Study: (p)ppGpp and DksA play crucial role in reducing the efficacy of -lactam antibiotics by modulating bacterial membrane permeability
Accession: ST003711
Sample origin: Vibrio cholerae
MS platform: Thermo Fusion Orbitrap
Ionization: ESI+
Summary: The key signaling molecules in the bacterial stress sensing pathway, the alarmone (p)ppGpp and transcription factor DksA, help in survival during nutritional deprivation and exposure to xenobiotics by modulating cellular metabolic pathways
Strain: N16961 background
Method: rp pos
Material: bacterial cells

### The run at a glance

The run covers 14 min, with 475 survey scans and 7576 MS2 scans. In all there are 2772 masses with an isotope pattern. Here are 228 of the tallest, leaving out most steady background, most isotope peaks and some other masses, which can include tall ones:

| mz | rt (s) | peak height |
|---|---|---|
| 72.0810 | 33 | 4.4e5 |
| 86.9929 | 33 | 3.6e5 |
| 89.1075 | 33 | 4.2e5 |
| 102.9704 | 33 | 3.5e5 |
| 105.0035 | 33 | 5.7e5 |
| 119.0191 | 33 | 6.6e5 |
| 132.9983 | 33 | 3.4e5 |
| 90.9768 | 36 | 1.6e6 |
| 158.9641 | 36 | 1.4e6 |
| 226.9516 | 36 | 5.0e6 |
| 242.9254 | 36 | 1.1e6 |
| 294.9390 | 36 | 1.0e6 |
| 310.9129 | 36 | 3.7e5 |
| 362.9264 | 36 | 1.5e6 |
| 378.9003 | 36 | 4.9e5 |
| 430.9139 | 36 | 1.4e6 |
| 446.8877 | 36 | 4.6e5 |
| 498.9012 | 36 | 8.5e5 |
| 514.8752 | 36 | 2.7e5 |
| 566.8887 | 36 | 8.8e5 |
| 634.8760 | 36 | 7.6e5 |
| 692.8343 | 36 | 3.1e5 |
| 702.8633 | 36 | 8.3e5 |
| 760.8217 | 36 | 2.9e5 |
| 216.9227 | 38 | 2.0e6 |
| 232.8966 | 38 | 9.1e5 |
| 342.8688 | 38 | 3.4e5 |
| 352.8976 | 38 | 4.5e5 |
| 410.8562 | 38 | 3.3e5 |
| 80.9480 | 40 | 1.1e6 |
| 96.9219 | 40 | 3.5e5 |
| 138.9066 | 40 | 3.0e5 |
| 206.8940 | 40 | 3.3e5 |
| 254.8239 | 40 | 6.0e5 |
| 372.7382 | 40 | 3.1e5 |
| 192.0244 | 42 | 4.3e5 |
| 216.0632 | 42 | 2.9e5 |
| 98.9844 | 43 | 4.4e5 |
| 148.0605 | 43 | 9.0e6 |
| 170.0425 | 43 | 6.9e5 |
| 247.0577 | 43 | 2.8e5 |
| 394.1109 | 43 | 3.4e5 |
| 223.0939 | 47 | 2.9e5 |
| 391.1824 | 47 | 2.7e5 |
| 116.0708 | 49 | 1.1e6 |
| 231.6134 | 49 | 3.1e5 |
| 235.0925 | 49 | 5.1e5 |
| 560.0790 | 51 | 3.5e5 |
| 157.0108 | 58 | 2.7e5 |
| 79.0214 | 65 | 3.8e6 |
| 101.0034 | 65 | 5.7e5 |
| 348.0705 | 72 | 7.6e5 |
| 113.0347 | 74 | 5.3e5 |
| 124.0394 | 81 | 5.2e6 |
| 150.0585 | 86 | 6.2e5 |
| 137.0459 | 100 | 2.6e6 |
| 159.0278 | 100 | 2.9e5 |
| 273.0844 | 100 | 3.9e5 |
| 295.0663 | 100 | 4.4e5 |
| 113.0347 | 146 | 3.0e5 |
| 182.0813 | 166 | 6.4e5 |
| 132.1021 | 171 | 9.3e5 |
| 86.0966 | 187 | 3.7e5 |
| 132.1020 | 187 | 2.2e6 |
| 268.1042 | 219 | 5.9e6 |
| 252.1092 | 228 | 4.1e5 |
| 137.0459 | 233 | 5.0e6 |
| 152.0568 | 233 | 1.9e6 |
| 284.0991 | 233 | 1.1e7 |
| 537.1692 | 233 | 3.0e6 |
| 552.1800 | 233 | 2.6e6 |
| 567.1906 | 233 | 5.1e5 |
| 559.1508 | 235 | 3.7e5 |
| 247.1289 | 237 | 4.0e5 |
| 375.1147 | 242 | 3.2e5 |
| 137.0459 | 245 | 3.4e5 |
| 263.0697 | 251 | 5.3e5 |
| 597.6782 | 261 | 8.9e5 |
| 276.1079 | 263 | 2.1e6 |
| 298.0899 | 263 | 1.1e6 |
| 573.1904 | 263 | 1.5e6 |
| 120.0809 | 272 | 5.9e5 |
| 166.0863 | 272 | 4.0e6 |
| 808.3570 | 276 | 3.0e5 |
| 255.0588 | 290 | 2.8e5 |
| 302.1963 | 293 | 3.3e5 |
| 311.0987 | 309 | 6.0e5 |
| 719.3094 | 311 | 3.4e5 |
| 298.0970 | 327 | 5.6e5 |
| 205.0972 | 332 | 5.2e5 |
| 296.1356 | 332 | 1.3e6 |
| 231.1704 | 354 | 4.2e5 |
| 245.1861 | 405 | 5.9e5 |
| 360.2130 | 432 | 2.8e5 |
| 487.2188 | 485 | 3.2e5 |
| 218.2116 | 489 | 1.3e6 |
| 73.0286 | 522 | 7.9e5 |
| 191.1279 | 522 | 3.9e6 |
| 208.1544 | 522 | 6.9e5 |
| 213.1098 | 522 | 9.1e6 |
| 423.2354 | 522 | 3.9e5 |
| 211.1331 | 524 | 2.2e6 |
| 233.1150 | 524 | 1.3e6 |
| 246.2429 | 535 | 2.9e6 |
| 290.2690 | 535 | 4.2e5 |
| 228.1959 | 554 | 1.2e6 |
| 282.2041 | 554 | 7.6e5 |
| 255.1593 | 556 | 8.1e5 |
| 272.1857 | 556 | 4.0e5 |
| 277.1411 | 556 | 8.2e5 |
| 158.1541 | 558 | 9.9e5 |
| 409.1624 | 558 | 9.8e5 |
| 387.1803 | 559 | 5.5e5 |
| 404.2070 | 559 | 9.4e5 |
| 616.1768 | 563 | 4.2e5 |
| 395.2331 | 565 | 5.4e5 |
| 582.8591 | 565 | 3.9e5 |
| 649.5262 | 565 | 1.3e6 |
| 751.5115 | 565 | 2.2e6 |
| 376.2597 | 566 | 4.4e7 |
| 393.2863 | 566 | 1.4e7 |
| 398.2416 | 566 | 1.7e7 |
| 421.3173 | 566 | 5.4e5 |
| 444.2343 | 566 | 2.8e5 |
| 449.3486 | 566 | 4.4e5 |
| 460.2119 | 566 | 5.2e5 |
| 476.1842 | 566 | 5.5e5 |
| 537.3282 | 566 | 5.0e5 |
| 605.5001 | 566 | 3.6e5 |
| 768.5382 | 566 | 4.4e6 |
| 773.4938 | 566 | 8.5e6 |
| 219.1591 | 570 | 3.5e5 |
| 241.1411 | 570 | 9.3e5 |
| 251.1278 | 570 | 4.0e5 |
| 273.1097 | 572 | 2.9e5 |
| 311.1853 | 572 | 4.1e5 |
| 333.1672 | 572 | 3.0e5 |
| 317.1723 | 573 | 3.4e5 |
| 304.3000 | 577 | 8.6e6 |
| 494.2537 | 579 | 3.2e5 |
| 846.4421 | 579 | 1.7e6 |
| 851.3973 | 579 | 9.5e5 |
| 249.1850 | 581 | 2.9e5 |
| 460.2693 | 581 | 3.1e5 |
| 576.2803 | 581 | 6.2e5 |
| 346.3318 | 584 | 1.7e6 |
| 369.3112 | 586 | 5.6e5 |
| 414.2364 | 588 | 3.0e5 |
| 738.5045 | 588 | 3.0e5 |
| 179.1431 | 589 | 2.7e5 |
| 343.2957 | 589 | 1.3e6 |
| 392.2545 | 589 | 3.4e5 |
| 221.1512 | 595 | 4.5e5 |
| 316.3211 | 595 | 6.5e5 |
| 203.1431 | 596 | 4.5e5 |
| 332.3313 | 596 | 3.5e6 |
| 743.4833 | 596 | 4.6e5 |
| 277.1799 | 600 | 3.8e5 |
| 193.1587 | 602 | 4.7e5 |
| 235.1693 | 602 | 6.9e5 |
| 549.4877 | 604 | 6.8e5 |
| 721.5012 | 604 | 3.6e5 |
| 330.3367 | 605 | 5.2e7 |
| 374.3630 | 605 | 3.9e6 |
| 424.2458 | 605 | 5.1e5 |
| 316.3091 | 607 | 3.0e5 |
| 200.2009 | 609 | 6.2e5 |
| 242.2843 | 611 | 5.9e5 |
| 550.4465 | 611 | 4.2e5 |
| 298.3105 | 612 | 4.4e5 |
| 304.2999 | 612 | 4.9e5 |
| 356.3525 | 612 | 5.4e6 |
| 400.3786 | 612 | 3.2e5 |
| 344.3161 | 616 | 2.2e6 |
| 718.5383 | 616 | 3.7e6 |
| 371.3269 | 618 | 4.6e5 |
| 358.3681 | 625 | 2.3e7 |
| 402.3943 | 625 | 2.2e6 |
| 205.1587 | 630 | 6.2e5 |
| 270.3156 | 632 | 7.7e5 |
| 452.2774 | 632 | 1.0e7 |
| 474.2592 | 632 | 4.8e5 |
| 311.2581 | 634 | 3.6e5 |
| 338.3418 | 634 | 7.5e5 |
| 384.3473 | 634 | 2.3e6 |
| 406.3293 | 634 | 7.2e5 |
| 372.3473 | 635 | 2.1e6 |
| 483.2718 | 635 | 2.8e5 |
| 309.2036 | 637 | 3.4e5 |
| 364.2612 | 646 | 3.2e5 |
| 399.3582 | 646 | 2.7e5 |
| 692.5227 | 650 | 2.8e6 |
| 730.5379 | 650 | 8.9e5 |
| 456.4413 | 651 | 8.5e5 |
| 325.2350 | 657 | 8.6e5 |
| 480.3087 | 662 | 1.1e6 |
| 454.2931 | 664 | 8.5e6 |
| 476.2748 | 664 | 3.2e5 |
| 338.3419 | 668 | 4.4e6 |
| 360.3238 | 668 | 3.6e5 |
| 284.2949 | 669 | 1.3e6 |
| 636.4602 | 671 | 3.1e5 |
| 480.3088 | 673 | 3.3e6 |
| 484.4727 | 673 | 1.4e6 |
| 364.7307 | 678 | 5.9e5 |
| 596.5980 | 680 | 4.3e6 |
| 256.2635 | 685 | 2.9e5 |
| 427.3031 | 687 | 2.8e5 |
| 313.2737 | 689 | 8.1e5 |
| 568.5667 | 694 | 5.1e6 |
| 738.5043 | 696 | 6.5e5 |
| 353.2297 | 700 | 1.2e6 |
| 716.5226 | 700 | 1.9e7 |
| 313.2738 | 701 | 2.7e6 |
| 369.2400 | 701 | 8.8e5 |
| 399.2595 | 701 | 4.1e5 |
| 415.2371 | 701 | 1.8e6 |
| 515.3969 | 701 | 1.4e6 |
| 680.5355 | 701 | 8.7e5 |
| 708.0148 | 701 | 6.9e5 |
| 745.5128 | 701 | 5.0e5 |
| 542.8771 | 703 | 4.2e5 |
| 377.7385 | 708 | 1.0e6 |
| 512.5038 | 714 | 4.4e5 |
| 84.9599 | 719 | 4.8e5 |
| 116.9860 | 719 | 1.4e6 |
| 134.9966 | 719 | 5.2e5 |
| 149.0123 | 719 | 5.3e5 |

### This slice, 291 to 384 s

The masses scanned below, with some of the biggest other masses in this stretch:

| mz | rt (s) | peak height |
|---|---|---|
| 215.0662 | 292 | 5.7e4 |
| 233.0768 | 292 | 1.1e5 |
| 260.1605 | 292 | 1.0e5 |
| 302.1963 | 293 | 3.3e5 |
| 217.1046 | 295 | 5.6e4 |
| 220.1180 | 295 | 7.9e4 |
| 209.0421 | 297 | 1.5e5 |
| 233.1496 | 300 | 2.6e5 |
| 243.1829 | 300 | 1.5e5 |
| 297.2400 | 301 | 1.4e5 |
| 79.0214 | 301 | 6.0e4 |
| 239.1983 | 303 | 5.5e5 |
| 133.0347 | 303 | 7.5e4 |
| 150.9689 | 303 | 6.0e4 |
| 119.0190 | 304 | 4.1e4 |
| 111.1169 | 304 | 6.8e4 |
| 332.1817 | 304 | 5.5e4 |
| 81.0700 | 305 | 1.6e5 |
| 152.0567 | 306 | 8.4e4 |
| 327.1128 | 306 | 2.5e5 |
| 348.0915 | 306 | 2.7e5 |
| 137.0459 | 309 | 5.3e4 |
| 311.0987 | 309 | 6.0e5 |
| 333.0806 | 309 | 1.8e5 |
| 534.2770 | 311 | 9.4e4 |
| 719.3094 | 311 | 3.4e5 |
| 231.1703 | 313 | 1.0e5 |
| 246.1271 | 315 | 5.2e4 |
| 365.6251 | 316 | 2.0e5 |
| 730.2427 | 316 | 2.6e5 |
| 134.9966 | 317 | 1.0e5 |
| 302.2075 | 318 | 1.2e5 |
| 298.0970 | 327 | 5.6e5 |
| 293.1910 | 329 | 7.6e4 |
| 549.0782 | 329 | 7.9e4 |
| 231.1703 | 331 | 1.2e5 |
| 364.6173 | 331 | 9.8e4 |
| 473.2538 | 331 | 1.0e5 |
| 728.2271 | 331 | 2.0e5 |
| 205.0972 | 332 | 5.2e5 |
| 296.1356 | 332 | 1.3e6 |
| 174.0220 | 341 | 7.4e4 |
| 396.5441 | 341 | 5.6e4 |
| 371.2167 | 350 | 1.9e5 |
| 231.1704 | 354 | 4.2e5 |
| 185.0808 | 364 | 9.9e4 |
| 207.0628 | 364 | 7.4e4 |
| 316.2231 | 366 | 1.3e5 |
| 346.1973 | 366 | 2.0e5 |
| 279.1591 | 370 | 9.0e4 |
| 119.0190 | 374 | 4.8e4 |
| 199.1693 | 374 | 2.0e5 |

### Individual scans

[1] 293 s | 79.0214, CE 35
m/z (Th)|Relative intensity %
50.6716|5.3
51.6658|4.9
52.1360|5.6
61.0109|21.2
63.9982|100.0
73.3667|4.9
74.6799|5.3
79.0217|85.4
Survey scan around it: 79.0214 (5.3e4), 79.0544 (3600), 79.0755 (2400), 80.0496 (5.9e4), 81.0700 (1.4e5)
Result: C2H6OS, seen as [M+H]+; assigned to Dimethyl sulfoxide, C[S+](C)[O-]. Confidence 0.90.
Ranked candidates for C2H6OS [M+H]+:
Dimethyl sulfoxide, C[S+](C)[O-], p=0.90
other, p=0.10
Peaks:
61.0109: C2H5S+ (H2O lost)
79.0217: precursor

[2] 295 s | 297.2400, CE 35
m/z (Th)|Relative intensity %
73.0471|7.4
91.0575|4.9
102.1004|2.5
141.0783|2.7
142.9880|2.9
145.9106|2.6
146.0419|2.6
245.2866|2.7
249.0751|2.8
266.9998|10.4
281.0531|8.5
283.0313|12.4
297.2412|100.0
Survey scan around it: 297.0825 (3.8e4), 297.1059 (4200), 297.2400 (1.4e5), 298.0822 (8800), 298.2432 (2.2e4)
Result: The ion is C16H34NaO3+. This ion alone may not settle the call.

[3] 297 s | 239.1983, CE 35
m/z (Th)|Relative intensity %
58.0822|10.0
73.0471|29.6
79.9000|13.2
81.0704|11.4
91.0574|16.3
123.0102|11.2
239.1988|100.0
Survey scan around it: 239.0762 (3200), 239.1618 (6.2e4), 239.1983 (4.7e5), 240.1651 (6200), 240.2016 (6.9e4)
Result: Reads as siloxane background ion. A better scan would help confirm this. Confidence 0.93.

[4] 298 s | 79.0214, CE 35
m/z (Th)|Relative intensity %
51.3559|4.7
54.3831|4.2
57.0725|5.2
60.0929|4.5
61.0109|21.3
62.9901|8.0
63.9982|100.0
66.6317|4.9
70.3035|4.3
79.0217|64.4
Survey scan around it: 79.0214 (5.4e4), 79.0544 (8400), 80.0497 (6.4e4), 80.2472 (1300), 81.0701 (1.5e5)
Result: C2H6OS, seen as [M+H]+; assigned to Dimethyl sulfoxide, C[S+](C)[O-]. Confidence 0.91.
Ranked candidates for C2H6OS [M+H]+:
Dimethyl sulfoxide, C[S+](C)[O-], p=0.91
other, p=0.09
Peaks:
61.0109: C2H5S+ (H2O lost)
62.9901: CH3OS+ (CH4 lost)
79.0217: precursor

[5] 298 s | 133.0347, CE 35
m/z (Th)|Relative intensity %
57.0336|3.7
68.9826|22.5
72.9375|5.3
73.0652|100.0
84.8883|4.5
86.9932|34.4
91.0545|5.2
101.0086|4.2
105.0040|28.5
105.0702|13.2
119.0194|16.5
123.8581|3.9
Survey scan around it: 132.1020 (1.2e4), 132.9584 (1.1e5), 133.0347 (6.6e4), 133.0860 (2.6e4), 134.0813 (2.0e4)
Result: Likely magnesium adduct ion: MgC3H9O4+. Confidence 0.97. The spectrum may be mixed.

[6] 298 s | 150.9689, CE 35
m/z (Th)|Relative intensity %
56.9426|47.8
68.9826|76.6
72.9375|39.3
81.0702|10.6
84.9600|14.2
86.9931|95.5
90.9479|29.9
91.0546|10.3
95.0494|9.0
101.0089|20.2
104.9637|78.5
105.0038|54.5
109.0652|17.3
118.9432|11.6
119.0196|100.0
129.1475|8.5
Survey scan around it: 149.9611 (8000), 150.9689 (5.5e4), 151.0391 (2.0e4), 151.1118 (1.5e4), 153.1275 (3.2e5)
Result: Likely iron adduct ion: FeC2H7O4+. Confidence 0.97. The spectrum may be mixed.

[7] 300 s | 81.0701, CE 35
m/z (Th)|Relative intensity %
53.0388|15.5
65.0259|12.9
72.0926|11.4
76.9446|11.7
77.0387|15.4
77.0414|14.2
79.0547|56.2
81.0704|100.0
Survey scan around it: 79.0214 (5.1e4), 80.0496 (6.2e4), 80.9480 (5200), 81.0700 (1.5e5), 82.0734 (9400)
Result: The ion is C6H9+. A better scan would help confirm this.

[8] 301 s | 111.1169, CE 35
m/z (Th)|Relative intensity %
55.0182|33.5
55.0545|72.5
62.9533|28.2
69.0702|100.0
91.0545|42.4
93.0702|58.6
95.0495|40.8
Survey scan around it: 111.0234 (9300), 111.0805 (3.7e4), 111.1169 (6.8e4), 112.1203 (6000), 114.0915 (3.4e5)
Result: The ion is C8H15+.

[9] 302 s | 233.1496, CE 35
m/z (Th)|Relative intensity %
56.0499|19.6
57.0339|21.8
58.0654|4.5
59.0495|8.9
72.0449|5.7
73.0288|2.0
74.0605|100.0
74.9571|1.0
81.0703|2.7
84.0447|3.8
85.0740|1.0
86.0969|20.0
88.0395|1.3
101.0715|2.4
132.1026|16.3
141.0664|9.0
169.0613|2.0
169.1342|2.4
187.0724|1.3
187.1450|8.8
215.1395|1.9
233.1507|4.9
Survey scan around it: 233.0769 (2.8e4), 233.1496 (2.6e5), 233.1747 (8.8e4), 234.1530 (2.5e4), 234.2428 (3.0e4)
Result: Ion C10H21N2O4+, likely [M+H]+ of C10H20N2O4; structure open. Confidence 0.98. Class: Carboxylic acids and derivatives.
Peaks:
56.0499: C3H6N+
57.0339: C3H5O+
58.0654: C3H8N+
59.0495: C3H7O+
72.0449: C3H6NO+
74.0605: C3H8NO+
86.0969: C5H12N+
132.1026: C6H14NO2+
187.1450: C9H19N2O2+ (CH2O2 lost)
233.1507: precursor

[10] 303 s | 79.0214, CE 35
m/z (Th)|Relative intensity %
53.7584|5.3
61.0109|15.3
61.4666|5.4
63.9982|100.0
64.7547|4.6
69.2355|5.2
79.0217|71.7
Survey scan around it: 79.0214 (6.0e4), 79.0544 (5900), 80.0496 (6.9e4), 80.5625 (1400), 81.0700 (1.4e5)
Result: C2H6OS, seen as [M+H]+; assigned to Dimethyl sulfoxide, C[S+](C)[O-]. Confidence 0.90.
Ranked candidates for C2H6OS [M+H]+:
Dimethyl sulfoxide, C[S+](C)[O-], p=0.90
other, p=0.10
Peaks:
61.0109: C2H5S+ (H2O lost)
79.0217: precursor

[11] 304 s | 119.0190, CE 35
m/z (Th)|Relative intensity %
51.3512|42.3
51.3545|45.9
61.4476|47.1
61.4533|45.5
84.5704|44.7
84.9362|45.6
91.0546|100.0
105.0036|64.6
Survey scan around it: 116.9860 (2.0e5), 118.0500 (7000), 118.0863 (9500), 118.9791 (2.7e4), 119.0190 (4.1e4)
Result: Likely magnesium adduct ion: MgC2H7O4+. A better scan would help confirm this. Confidence 0.73.

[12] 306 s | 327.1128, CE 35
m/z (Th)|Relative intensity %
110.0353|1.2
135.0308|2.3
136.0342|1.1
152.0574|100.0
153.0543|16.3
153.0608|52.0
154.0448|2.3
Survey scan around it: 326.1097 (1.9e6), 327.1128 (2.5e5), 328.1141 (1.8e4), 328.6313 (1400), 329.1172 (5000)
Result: Best ion formula, uncertain: C12H16N5O6+. What was isolated is the M+1 isotope of that ion. Confidence 0.85.

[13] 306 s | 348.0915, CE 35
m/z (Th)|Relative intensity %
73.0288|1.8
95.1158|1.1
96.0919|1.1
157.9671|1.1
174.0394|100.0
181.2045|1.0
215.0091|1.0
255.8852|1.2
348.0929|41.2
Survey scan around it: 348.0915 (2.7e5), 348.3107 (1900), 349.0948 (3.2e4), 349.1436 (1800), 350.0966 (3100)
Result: Best ion formula, uncertain: C12H15N5NaO6+. This ion alone may not settle the call. Confidence 0.85.
Peaks:
174.0394: C5H5N5NaO+
348.0929: precursor

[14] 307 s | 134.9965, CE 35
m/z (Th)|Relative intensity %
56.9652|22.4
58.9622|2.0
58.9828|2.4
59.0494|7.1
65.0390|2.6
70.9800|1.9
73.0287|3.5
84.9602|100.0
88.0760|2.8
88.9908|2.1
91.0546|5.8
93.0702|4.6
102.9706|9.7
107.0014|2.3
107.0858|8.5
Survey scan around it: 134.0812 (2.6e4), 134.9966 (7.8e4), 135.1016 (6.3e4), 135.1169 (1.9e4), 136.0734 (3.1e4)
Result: Likely calcium adduct ion: CaC2H7O4+. Confidence 0.78. The spectrum may be mixed.

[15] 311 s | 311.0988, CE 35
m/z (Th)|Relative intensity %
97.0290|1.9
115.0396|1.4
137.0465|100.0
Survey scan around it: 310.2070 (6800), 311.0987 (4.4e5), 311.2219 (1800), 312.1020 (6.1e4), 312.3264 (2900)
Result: Ion C12H15N4O6+, likely [M+H]+ of C12H14N4O6; structure open. Confidence 1.00.
Ranked candidates for C12H14N4O6 [M+H]+:
CC(=O)OCC1OC(n2cnc3c(=O)[nH]cnc32)C(O)C1O, p=0.28
other, p=0.72
Peaks:
137.0465: C5H5N4O+

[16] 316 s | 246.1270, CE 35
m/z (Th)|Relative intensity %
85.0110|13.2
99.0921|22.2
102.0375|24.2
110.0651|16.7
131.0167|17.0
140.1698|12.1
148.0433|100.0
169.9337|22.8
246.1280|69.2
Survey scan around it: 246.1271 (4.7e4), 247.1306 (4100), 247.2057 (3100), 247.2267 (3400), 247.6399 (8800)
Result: Ranked ion formulas (unconfirmed): C10H20N3O2S+ 0.83. Top candidate: [M+H]+ of C10H19N3O2S. Under C10H20N3O2S+: fragments: 148.0433 C5H10NO2S+, 131.0167 C5H7O2S+, 102.0375 C4H8NS+, 99.0921 C5H11N2+, 85.0110 C4H5S+.

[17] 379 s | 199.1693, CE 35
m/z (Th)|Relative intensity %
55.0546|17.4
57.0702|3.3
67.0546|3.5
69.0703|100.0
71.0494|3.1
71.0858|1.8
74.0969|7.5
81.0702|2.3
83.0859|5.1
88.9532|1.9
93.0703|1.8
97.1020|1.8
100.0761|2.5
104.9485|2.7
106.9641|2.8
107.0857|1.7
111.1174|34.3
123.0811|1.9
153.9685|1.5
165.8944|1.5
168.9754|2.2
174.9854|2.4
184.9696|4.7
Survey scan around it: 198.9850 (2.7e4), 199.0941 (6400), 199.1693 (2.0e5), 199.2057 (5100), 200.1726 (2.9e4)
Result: Ion C12H23O2+, likely [M+H]+ of C12H22O2; structure open. Confidence 0.88.
Peaks:
55.0546: C4H7+
69.0703: C5H9+
83.0859: C6H11+
111.1174: C8H15+ (C4H8O2 lost)

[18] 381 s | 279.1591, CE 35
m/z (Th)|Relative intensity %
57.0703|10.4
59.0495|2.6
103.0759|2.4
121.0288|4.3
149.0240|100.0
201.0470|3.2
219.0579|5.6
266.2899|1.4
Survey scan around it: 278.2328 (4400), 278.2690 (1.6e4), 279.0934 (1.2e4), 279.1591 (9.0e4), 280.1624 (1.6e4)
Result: [M+H]+ of C16H22O4; probably Dibutyl phthalate, CCCCOC(=O)c1ccccc1C(=O)OCCCC or a near isomer. Confidence 0.82. Class: Benzene and substituted derivatives.
Peaks:
57.0703: C4H9+
121.0288: C7H5O2+
149.0240: C8H5O3+

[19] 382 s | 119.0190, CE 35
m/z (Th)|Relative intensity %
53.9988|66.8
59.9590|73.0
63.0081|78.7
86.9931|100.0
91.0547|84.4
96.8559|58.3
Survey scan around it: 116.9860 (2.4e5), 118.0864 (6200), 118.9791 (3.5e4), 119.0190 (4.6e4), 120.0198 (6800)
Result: Likely magnesium adduct ion: MgC2H7O4+. A better scan would help confirm this. Confidence 0.73. The spectrum may be mixed.

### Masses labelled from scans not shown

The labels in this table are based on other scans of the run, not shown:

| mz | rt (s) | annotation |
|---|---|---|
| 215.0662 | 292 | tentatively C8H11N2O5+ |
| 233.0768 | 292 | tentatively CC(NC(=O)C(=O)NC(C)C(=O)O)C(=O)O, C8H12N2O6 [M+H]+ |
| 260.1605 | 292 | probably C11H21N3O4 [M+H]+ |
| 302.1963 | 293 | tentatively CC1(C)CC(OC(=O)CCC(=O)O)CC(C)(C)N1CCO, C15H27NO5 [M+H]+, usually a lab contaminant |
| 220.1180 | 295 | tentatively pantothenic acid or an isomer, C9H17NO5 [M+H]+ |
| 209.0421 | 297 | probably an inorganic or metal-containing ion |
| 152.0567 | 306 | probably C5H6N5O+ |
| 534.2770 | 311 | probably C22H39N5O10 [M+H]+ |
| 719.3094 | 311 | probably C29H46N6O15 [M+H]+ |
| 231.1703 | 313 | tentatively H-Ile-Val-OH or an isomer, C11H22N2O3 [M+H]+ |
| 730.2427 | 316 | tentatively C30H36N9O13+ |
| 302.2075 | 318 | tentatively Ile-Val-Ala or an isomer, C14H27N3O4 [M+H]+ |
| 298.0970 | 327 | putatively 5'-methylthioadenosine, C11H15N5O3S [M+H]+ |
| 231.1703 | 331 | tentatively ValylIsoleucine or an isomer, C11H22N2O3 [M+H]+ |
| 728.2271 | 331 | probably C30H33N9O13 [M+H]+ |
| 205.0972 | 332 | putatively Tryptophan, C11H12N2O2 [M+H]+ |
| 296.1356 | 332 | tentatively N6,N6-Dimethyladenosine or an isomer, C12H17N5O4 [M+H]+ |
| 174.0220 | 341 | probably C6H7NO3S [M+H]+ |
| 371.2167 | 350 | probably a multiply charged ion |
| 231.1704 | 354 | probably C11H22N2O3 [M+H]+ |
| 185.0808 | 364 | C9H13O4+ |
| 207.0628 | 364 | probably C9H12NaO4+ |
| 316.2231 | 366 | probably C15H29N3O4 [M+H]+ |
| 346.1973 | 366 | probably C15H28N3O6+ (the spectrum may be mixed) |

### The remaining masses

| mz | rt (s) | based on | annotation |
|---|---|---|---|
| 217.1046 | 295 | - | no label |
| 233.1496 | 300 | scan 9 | probably C10H20N2O4 [M+H]+ |
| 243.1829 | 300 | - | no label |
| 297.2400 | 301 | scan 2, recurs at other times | probably C16H34NaO3+ (perhaps background, or a peak's tail) |
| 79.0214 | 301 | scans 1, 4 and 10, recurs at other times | Dimethyl sulfoxide, C2H6OS [M+H]+, usually a lab contaminant (perhaps background, or a peak's tail) |
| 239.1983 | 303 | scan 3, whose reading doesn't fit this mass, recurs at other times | no label (perhaps background, or a peak's tail) |
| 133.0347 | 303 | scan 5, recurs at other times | probably a magnesium adduct ion (perhaps background, or a peak's tail) |
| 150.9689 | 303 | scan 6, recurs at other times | probably an iron adduct ion (perhaps background, or a peak's tail) |
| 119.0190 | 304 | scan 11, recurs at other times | probably a magnesium adduct ion (perhaps background, or a peak's tail) |
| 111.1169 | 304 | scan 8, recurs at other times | probably C8H15+ (perhaps background, or a peak's tail) |
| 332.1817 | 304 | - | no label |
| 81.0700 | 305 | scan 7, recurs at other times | probably C6H9+ (perhaps background, or a peak's tail) |
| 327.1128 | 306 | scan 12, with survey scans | probably an isotope peak of 326.1097 |
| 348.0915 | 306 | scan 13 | tentatively C12H15N5NaO6+ |
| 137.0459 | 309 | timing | probably an in-source fragment of the molecule that gives 311.0987 (C12H14N4O6) |
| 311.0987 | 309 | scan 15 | probably C12H14N4O6 [M+H]+ |
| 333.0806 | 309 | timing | probably [M+Na]+ of the molecule that gives 311.0987 (C12H14N4O6) |
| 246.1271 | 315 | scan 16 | no label |
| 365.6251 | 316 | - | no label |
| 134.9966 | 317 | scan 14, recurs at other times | probably a calcium adduct ion (perhaps background, or a peak's tail) |
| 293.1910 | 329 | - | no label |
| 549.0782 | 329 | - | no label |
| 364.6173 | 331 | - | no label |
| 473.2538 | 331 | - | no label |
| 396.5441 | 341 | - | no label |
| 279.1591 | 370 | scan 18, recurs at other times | likely Dibutyl phthalate or an isomer, C16H22O4 [M+H]+, usually a lab contaminant (perhaps background, or a peak's tail) |
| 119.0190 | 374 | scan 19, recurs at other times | probably a magnesium adduct ion (perhaps background, or a peak's tail) |
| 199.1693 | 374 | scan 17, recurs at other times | probably C12H22O2 [M+H]+ (perhaps background, or a peak's tail) |

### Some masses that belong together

- At 309 s, 3 masses probably come from one molecule, C12H14N4O6: 311.0987 [M+H]+, 333.0806 [M+Na]+ and 137.0459 fragment.